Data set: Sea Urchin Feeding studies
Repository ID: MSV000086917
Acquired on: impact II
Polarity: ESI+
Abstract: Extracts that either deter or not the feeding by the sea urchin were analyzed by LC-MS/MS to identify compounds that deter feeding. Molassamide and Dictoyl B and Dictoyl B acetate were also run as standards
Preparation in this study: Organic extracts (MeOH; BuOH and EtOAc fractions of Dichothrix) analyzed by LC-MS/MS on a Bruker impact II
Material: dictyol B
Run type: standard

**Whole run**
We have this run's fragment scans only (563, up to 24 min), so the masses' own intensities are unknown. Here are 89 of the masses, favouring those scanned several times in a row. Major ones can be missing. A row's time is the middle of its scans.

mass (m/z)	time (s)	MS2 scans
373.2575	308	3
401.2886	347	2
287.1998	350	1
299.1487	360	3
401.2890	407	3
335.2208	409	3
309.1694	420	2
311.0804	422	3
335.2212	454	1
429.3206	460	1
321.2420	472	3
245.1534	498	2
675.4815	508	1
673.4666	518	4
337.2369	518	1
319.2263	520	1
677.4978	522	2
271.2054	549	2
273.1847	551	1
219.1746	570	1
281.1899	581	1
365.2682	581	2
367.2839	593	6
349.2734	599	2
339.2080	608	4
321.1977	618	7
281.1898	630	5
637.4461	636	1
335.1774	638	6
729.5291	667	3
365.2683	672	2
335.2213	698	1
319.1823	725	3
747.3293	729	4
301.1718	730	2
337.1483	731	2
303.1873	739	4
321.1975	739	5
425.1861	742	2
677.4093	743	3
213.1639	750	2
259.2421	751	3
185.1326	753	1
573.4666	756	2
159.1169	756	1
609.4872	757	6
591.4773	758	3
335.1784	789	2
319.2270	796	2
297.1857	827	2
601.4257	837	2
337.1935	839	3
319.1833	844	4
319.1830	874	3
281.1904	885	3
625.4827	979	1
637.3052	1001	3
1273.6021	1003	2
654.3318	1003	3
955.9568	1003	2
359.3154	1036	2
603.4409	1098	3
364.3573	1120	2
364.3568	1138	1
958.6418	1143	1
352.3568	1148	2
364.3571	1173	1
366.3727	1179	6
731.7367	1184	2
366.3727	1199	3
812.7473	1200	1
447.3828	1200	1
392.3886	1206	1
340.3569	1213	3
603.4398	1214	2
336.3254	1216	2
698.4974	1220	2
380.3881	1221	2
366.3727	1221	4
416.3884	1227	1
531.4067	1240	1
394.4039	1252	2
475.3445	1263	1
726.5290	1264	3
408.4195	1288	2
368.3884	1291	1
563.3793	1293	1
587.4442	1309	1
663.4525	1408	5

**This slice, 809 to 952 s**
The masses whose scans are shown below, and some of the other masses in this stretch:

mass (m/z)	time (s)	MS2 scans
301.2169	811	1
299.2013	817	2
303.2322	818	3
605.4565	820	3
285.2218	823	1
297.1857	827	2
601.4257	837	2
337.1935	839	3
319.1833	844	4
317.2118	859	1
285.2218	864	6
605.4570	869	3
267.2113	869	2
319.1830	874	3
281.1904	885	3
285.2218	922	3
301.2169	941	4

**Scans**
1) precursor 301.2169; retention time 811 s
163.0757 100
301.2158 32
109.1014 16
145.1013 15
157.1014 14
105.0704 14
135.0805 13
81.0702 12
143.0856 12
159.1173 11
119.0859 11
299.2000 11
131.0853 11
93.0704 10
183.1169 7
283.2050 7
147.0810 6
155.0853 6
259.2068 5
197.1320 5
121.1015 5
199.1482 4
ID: Tentative composition C20H29O2+.
Assigned peaks:
- m/z 81.0702 C6H9+
- m/z 93.0704 C7H9+
- m/z 105.0704 C8H9+ (loss of C12H20O2)
- m/z 109.1014 C8H13+ (loss of C12H16O2)
- m/z 119.0859 C9H11+ (loss of C11H18O2)
- m/z 135.0805 C9H11O+ (loss of C11H18O)
- m/z 147.0810 C10H11O+ (loss of C10H18O)
- m/z 163.0757 C10H11O2+ (loss of C10H18)
- m/z 259.2068 C18H27O+ (loss of C2H2O)
- m/z 283.2050 C20H27O+ (loss of H2O)
- m/z 301.2158 C20H29O2+ precursor

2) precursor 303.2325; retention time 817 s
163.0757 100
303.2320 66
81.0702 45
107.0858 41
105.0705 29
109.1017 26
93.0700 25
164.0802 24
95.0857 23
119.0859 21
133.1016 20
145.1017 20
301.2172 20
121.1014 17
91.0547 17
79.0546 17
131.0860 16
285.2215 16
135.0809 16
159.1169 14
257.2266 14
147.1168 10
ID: The ion is C20H31O2+.
Assigned peaks:
- m/z 79.0546 C6H7+
- m/z 81.0702 C6H9+
- m/z 91.0547 C7H7+
- m/z 93.0700 C7H9+
- m/z 95.0857 C7H11+
- m/z 105.0705 C8H9+ (loss of C12H22O2)
- m/z 107.0858 C8H11+ (loss of C12H20O2)
- m/z 109.1017 C8H13+ (loss of C12H18O2)
- m/z 119.0859 C9H11+ (loss of C11H20O2)
- m/z 135.0809 C9H11O+ (loss of C11H20O)
- m/z 163.0757 C10H11O2+ (loss of C10H20)
- m/z 257.2266 C19H29+ (loss of CH2O2)
- m/z 285.2215 C20H29O+ (loss of H2O)
- m/z 303.2320 C20H31O2+ precursor

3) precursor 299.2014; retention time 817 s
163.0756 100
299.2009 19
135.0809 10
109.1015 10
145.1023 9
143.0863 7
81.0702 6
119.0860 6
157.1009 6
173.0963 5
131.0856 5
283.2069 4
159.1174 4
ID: By mass alone: 135.0809 C9H11O+, 119.0860 C9H11+, 109.1015 C8H13+, 81.0702 C6H9+. Ranked ion formulas (unconfirmed): C20H27O2+, score 0.38. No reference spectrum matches.

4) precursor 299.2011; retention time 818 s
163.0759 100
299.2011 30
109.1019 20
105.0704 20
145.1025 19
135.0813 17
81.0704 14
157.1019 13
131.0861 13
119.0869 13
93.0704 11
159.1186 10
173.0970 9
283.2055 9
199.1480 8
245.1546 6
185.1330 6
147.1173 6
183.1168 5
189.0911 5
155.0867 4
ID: By mass alone: 135.0813 C9H11O+, 109.1019 C8H13+, 105.0704 C8H9+, 93.0704 C7H9+, 81.0704 C6H9+. Ranked ion formulas (unconfirmed): C20H27O2+, score 0.46. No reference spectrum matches.

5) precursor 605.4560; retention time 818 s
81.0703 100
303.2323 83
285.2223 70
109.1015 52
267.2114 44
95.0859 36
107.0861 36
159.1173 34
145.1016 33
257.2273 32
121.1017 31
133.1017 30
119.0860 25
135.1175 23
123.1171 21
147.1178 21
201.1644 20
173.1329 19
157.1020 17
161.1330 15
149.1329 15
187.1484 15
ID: The ion is C40H61O4+.
Assigned peaks:
- m/z 81.0703 C6H9+
- m/z 95.0859 C7H11+
- m/z 107.0861 C8H11+
- m/z 109.1015 C8H13+
- m/z 119.0860 C9H11+
- m/z 123.1171 C9H15+
- m/z 135.1175 C10H15+
- m/z 149.1329 C11H17+
- m/z 161.1330 C12H17+
- m/z 201.1644 C15H21+
- m/z 257.2273 C19H29+
- m/z 267.2114 C20H27+
- m/z 285.2223 C20H29O+
- m/z 303.2323 C20H31O2+

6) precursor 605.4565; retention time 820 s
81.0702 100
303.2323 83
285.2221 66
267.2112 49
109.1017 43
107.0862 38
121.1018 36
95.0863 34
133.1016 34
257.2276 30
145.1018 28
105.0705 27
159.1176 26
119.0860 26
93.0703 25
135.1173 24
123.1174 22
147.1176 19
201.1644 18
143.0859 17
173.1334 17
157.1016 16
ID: The ion is C40H61O4+.
Assigned peaks:
- m/z 81.0702 C6H9+
- m/z 93.0703 C7H9+
- m/z 95.0863 C7H11+
- m/z 105.0705 C8H9+
- m/z 107.0862 C8H11+
- m/z 109.1017 C8H13+
- m/z 119.0860 C9H11+
- m/z 123.1174 C9H15+
- m/z 135.1173 C10H15+
- m/z 201.1644 C15H21+
- m/z 257.2276 C19H29+
- m/z 267.2112 C20H27+
- m/z 285.2221 C20H29O+
- m/z 303.2323 C20H31O2+

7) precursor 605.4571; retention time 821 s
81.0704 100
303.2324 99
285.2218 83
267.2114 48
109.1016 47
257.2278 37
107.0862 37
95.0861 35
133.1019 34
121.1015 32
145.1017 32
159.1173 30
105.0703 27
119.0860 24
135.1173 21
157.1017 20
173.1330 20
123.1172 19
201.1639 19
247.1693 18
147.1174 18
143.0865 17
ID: The ion is C40H61O4+.
Assigned peaks:
- m/z 81.0704 C6H9+
- m/z 95.0861 C7H11+
- m/z 105.0703 C8H9+
- m/z 107.0862 C8H11+
- m/z 109.1016 C8H13+
- m/z 119.0860 C9H11+
- m/z 123.1172 C9H15+
- m/z 135.1173 C10H15+
- m/z 201.1639 C15H21+
- m/z 247.1693 C16H23O2+
- m/z 257.2278 C19H29+
- m/z 267.2114 C20H27+
- m/z 285.2218 C20H29O+
- m/z 303.2324 C20H31O2+

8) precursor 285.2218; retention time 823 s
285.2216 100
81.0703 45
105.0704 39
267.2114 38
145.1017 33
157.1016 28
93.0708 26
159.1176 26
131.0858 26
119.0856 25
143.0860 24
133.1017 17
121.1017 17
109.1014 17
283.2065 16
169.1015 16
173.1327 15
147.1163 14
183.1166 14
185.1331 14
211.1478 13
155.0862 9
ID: The ion is C20H29O+.
Assigned peaks:
- m/z 81.0703 C6H9+
- m/z 93.0708 C7H9+ (loss of C13H20O)
- m/z 105.0704 C8H9+ (loss of C12H20O)
- m/z 109.1014 C8H13+ (loss of C12H16O)
- m/z 119.0856 C9H11+ (loss of C11H18O)
- m/z 267.2114 C20H27+ (loss of H2O)
- m/z 285.2216 C20H29O+ precursor

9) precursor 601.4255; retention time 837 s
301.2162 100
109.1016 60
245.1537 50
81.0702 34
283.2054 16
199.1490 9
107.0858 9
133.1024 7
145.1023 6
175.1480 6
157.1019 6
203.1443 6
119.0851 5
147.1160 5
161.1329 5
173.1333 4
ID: The ion is C40H57O4+.
Assigned peaks:
- m/z 81.0702 C6H9+
- m/z 107.0858 C8H11+
- m/z 109.1016 C8H13+
- m/z 119.0851 C9H11+
- m/z 161.1329 C12H17+
- m/z 175.1480 C13H19+
- m/z 245.1537 C16H21O2+
- m/z 283.2054 C20H27O+
- m/z 301.2162 C20H29O2+

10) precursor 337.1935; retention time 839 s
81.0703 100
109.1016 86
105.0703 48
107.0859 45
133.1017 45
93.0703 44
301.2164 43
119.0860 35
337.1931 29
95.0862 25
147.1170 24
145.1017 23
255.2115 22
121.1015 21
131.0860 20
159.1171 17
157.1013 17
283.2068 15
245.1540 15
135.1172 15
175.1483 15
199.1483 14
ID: C20H30ClO2+ fits the precursor's mass; [M+H]+ of C20H29ClO2. Structure not assigned.
Assigned peaks:
- m/z 81.0703 C6H9+
- m/z 93.0703 C7H9+
- m/z 95.0862 C7H11+
- m/z 105.0703 C8H9+
- m/z 107.0859 C8H11+
- m/z 109.1016 C8H13+
- m/z 119.0860 C9H11+
- m/z 135.1172 C10H15+
- m/z 175.1483 C13H19+ (loss of C7H11ClO2)
- m/z 245.1540 C16H21O2+ (loss of C4H9Cl)
- m/z 255.2115 C19H27+ (loss of CH3ClO2)
- m/z 283.2068 C20H27O+
- m/z 301.2164 C20H29O2+ (loss of HCl)
- m/z 337.1931 C20H30ClO2+ precursor

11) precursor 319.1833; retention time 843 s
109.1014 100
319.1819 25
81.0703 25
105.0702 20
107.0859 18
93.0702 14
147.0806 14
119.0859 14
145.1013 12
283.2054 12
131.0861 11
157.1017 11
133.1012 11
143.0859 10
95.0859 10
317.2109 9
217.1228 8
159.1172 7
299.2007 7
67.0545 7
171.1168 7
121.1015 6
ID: By mass alone: 119.0859 C9H11+, 109.1014 C8H13+, 107.0859 C8H11+, 105.0702 C8H9+, 95.0859 C7H11+, 93.0702 C7H9+, 81.0703 C6H9+, 67.0545 C5H7+. Ranked ion formulas (unconfirmed): C19H28O2P+, score 0.41; C18H27N2OS+, score 0.22; C20H28ClO+, score 0.09. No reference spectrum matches.

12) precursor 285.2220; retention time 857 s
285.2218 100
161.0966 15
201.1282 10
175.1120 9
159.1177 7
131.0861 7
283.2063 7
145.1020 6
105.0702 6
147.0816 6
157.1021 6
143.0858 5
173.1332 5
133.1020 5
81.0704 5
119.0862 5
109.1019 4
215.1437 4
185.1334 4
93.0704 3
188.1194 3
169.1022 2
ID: The ion is C20H29O+.
Assigned peaks:
- m/z 81.0704 C6H9+
- m/z 93.0704 C7H9+ (loss of C13H20O)
- m/z 105.0702 C8H9+ (loss of C12H20O)
- m/z 109.1019 C8H13+ (loss of C12H16O)
- m/z 119.0862 C9H11+ (loss of C11H18O)
- m/z 161.0966 C11H13O+ (loss of C9H16)
- m/z 175.1120 C12H15O+ (loss of C8H14)
- m/z 188.1194 C13H16O+•
- m/z 201.1282 C14H17O+ (loss of C6H12)
- m/z 215.1437 C15H19O+ (loss of C5H10)
- m/z 285.2218 C20H29O+ precursor

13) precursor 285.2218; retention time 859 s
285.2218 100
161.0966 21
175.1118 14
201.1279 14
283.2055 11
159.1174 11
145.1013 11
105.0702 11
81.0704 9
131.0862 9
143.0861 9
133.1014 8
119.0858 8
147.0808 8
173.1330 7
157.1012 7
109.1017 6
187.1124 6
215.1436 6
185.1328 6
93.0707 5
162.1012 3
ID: The ion is C20H29O+.
Assigned peaks:
- m/z 81.0704 C6H9+
- m/z 93.0707 C7H9+ (loss of C13H20O)
- m/z 105.0702 C8H9+ (loss of C12H20O)
- m/z 109.1017 C8H13+ (loss of C12H16O)
- m/z 119.0858 C9H11+ (loss of C11H18O)
- m/z 147.0808 C10H11O+ (loss of C10H18)
- m/z 161.0966 C11H13O+ (loss of C9H16)
- m/z 175.1118 C12H15O+ (loss of C8H14)
- m/z 187.1124 C13H15O+ (loss of C7H14)
- m/z 201.1279 C14H17O+ (loss of C6H12)
- m/z 215.1436 C15H19O+ (loss of C5H10)
- m/z 285.2218 C20H29O+ precursor

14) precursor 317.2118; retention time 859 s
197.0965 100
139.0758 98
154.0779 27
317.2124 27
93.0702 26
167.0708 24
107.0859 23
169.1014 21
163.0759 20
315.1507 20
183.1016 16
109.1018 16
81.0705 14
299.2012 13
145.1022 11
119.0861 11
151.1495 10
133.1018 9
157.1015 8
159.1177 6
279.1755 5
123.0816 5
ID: Tentative composition C20H29O3+.
Chance of each structure for C20H28O3 [M+H]+:
- COC1=C2CCC3C4CCC(=O)C4(C)CCC3C2(C)CCC1=O, p=14%
- hydroxyretinoate, CC(C=CC1=C(C)C(O)CCC1(C)C)=CC=CC(C)=CC(=O)O, p=7%
- COC1=CCC2(C)C(CCC3C4CCC(=O)C4(C)CCC32)C1=O, p=4%
- C=C1CCC2C(C=O)C(C3(C)CCC4CC3C(=O)O4)CCC12C, p=4%
- none of these, p=71%
Assigned peaks:
- m/z 81.0705 C6H9+
- m/z 93.0702 C7H9+
- m/z 107.0859 C8H11+
- m/z 109.1018 C8H13+
- m/z 119.0861 C9H11+ (loss of C11H18O3)
- m/z 139.0758 C8H11O2+ (loss of C12H18O)
- m/z 154.0779 C12H10+•
- m/z 163.0759 C10H11O2+ (loss of C10H18O)
- m/z 167.0708 C9H11O3+ (loss of C11H18)
- m/z 183.1016 C10H15O3+ (loss of C10H14)
- m/z 299.2012 C20H27O2+ (loss of H2O)
- m/z 317.2124 C20H29O3+ precursor

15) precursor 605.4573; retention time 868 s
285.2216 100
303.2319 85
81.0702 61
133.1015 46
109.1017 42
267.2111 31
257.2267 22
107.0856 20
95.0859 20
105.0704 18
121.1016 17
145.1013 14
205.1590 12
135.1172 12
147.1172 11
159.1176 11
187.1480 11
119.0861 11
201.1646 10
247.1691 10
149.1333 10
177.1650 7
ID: The ion is C40H61O4+.
Assigned peaks:
- m/z 81.0702 C6H9+
- m/z 95.0859 C7H11+
- m/z 105.0704 C8H9+
- m/z 107.0856 C8H11+
- m/z 109.1017 C8H13+
- m/z 119.0861 C9H11+
- m/z 135.1172 C10H15+
- m/z 149.1333 C11H17+
- m/z 201.1646 C15H21+
- m/z 205.1590 C14H21O+
- m/z 247.1691 C16H23O2+
- m/z 257.2267 C19H29+
- m/z 267.2111 C20H27+
- m/z 285.2216 C20H29O+
- m/z 303.2319 C20H31O2+

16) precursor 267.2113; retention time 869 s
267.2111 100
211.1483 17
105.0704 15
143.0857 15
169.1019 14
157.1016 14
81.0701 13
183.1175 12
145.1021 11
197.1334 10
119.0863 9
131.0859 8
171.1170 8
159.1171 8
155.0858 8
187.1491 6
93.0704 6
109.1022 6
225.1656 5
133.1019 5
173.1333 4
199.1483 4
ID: The ion is C20H27+.
Assigned peaks:
- m/z 81.0701 C6H9+ (loss of C14H18)
- m/z 93.0704 C7H9+ (loss of C13H18)
- m/z 105.0704 C8H9+ (loss of C12H18)
- m/z 109.1022 C8H13+ (loss of C12H14)
- m/z 119.0863 C9H11+ (loss of C11H16)
- m/z 267.2111 C20H27+ precursor

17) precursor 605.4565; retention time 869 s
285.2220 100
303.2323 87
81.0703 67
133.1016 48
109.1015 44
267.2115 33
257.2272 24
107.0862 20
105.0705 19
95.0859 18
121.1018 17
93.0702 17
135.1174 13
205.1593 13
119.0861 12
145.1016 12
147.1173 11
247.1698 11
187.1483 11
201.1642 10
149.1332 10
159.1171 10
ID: The ion is C40H61O4+.
Assigned peaks:
- m/z 81.0703 C6H9+
- m/z 93.0702 C7H9+
- m/z 95.0859 C7H11+
- m/z 105.0705 C8H9+
- m/z 107.0862 C8H11+
- m/z 109.1015 C8H13+
- m/z 119.0861 C9H11+
- m/z 135.1174 C10H15+
- m/z 149.1332 C11H17+
- m/z 201.1642 C15H21+
- m/z 205.1593 C14H21O+
- m/z 247.1698 C16H23O2+
- m/z 257.2272 C19H29+
- m/z 267.2115 C20H27+
- m/z 285.2220 C20H29O+
- m/z 303.2323 C20H31O2+

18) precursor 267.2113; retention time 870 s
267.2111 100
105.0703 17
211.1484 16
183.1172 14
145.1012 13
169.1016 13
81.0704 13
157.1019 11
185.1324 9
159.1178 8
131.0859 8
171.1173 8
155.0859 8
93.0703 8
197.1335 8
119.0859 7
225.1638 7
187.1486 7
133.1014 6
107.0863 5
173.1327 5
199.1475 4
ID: The ion is C20H27+.
Assigned peaks:
- m/z 81.0704 C6H9+ (loss of C14H18)
- m/z 93.0703 C7H9+ (loss of C13H18)
- m/z 105.0703 C8H9+ (loss of C12H18)
- m/z 107.0863 C8H11+ (loss of C12H16)
- m/z 119.0859 C9H11+ (loss of C11H16)
- m/z 225.1638 C17H21+ (loss of C3H6)
- m/z 267.2111 C20H27+ precursor

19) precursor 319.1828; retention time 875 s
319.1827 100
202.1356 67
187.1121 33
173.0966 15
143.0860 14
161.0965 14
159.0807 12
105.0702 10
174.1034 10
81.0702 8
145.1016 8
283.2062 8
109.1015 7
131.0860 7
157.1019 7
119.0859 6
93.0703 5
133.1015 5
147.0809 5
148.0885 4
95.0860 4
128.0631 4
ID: Mass differences fit HCl to 283.2062. By mass alone: 119.0859 C9H11+, 109.1015 C8H13+, 105.0702 C8H9+, 95.0860 C7H11+, 93.0703 C7H9+, 81.0702 C6H9+. Ranked ion formulas (unconfirmed): C20H28ClO+, score 0.19. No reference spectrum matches.

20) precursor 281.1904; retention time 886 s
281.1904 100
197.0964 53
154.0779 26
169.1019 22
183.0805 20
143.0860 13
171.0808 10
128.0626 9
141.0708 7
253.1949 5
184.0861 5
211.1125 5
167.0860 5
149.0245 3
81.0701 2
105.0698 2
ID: Tentative composition C20H25O+.
Assigned peaks:
- m/z 81.0701 C6H9+
- m/z 105.0698 C8H9+ (loss of C12H16O)
- m/z 128.0626 C10H8+•
- m/z 141.0708 C11H9+ (loss of C9H16O)
- m/z 154.0779 C12H10+•
- m/z 167.0860 C13H11+ (loss of C7H14O)
- m/z 171.0808 C12H11O+ (loss of C8H14)
- m/z 183.0805 C13H11O+ (loss of C7H14)
- m/z 197.0964 C14H13O+ (loss of C6H12)
- m/z 211.1125 C15H15O+ (loss of C5H10)
- m/z 253.1949 C19H25+ (loss of CO)
- m/z 281.1904 C20H25O+ precursor

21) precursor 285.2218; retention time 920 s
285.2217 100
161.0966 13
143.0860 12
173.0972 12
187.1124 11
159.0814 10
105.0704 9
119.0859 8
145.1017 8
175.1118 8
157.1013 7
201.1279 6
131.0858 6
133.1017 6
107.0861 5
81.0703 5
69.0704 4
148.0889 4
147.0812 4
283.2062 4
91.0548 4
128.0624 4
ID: The ion is C20H29O+.
Assigned peaks:
- m/z 69.0704 C5H9+
- m/z 81.0703 C6H9+
- m/z 91.0548 C7H7+ (loss of C13H22O)
- m/z 105.0704 C8H9+ (loss of C12H20O)
- m/z 107.0861 C8H11+ (loss of C12H18O)
- m/z 119.0859 C9H11+ (loss of C11H18O)
- m/z 128.0624 C10H8+•
- m/z 147.0812 C10H11O+ (loss of C10H18)
- m/z 148.0889 C10H12O+•
- m/z 159.0814 C11H11O+ (loss of C9H18)
- m/z 161.0966 C11H13O+ (loss of C9H16)
- m/z 175.1118 C12H15O+ (loss of C8H14)
- m/z 187.1124 C13H15O+ (loss of C7H14)
- m/z 201.1279 C14H17O+ (loss of C6H12)
- m/z 285.2217 C20H29O+ precursor

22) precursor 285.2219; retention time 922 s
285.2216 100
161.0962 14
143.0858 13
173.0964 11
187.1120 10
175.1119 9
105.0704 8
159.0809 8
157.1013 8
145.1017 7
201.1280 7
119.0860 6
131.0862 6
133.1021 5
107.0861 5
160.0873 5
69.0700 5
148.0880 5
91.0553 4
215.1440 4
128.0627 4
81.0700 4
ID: The ion is C20H29O+.
Assigned peaks:
- m/z 69.0700 C5H9+
- m/z 81.0700 C6H9+
- m/z 105.0704 C8H9+ (loss of C12H20O)
- m/z 107.0861 C8H11+ (loss of C12H18O)
- m/z 119.0860 C9H11+ (loss of C11H18O)
- m/z 128.0627 C10H8+•
- m/z 148.0880 C10H12O+•
- m/z 159.0809 C11H11O+ (loss of C9H18)
- m/z 161.0962 C11H13O+ (loss of C9H16)
- m/z 173.0964 C12H13O+ (loss of C8H16)
- m/z 175.1119 C12H15O+ (loss of C8H14)
- m/z 187.1120 C13H15O+ (loss of C7H14)
- m/z 201.1280 C14H17O+ (loss of C6H12)
- m/z 215.1440 C15H19O+ (loss of C5H10)
- m/z 285.2216 C20H29O+ precursor

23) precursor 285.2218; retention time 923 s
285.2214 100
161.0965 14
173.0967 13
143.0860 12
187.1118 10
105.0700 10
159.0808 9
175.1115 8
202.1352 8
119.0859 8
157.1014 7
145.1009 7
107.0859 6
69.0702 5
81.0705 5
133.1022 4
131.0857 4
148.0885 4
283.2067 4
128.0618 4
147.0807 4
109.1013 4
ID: The ion is C20H29O+.
Assigned peaks:
- m/z 69.0702 C5H9+
- m/z 81.0705 C6H9+
- m/z 105.0700 C8H9+ (loss of C12H20O)
- m/z 107.0859 C8H11+ (loss of C12H18O)
- m/z 109.1013 C8H13+ (loss of C12H16O)
- m/z 119.0859 C9H11+ (loss of C11H18O)
- m/z 128.0618 C10H8+•
- m/z 147.0807 C10H11O+ (loss of C10H18)
- m/z 148.0885 C10H12O+•
- m/z 159.0808 C11H11O+ (loss of C9H18)
- m/z 161.0965 C11H13O+ (loss of C9H16)
- m/z 173.0967 C12H13O+ (loss of C8H16)
- m/z 175.1115 C12H15O+ (loss of C8H14)
- m/z 187.1118 C13H15O+ (loss of C7H14)
- m/z 202.1352 C14H18O+•
- m/z 285.2214 C20H29O+ precursor

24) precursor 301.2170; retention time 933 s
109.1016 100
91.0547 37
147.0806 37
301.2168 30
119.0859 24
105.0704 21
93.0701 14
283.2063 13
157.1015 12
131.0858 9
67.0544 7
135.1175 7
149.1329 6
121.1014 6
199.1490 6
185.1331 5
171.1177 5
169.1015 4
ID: The ion is C20H29O2+.
Assigned peaks:
- m/z 67.0544 C5H7+
- m/z 91.0547 C7H7+
- m/z 93.0701 C7H9+
- m/z 105.0704 C8H9+ (loss of C12H20O2)
- m/z 109.1016 C8H13+ (loss of C12H16O2)
- m/z 119.0859 C9H11+ (loss of C11H18O2)
- m/z 135.1175 C10H15+ (loss of C10H14O2)
- m/z 147.0806 C10H11O+ (loss of C10H18O)
- m/z 149.1329 C11H17+ (loss of C9H12O2)
- m/z 283.2063 C20H27O+ (loss of H2O)
- m/z 301.2168 C20H29O2+ precursor

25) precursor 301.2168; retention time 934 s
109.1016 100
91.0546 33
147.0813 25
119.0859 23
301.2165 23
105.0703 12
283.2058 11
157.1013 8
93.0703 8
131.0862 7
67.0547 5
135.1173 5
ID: The ion is C20H29O2+.
Assigned peaks:
- m/z 67.0547 C5H7+
- m/z 91.0546 C7H7+
- m/z 93.0703 C7H9+
- m/z 105.0703 C8H9+ (loss of C12H20O2)
- m/z 109.1016 C8H13+ (loss of C12H16O2)
- m/z 119.0859 C9H11+ (loss of C11H18O2)
- m/z 135.1173 C10H15+ (loss of C10H14O2)
- m/z 147.0813 C10H11O+ (loss of C10H18O)
- m/z 283.2058 C20H27O+ (loss of H2O)
- m/z 301.2165 C20H29O2+ precursor

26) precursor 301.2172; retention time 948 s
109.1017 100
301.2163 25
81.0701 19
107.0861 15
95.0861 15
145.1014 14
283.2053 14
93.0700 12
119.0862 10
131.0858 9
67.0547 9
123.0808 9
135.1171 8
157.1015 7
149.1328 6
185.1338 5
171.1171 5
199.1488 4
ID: The ion is C20H29O2+.
Assigned peaks:
- m/z 67.0547 C5H7+
- m/z 81.0701 C6H9+
- m/z 93.0700 C7H9+
- m/z 95.0861 C7H11+
- m/z 107.0861 C8H11+ (loss of C12H18O2)
- m/z 109.1017 C8H13+ (loss of C12H16O2)
- m/z 119.0862 C9H11+ (loss of C11H18O2)
- m/z 123.0808 C8H11O+ (loss of C12H18O)
- m/z 135.1171 C10H15+ (loss of C10H14O2)
- m/z 149.1328 C11H17+ (loss of C9H12O2)
- m/z 283.2053 C20H27O+ (loss of H2O)
- m/z 301.2163 C20H29O2+ precursor

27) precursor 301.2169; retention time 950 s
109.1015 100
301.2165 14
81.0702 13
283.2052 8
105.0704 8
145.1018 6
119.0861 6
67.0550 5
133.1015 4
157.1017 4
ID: The ion is C20H29O2+.
Assigned peaks:
- m/z 67.0550 C5H7+
- m/z 81.0702 C6H9+
- m/z 105.0704 C8H9+ (loss of C12H20O2)
- m/z 109.1015 C8H13+ (loss of C12H16O2)
- m/z 119.0861 C9H11+ (loss of C11H18O2)
- m/z 283.2052 C20H27O+ (loss of H2O)
- m/z 301.2165 C20H29O2+ precursor

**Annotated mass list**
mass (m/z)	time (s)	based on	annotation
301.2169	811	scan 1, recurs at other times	tentatively C20H29O2+ (perhaps background, or a peak's tail)
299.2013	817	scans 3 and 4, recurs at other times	unlabelled (perhaps background, or a peak's tail)
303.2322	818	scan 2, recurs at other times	C20H31O2+ (perhaps background, or a peak's tail)
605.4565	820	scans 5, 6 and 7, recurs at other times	C40H61O4+ (perhaps background, or a peak's tail)
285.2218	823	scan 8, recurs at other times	C20H29O+ (perhaps background, or a peak's tail)
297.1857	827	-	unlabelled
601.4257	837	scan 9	C40H57O4+
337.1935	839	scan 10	probably C20H29ClO2 [M+H]+
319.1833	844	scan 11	unlabelled
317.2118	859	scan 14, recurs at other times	tentatively C20H29O3+ (perhaps background, or a peak's tail)
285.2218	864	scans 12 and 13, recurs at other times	C20H29O+ (perhaps background, or a peak's tail)
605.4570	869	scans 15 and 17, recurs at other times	C40H61O4+ (perhaps background, or a peak's tail)
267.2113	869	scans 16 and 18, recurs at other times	C20H27+ (perhaps background, or a peak's tail)
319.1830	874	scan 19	unlabelled
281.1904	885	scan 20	tentatively C20H25O+
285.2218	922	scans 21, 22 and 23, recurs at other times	C20H29O+ (perhaps background, or a peak's tail)
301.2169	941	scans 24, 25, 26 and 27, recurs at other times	C20H29O2+ (perhaps background, or a peak's tail)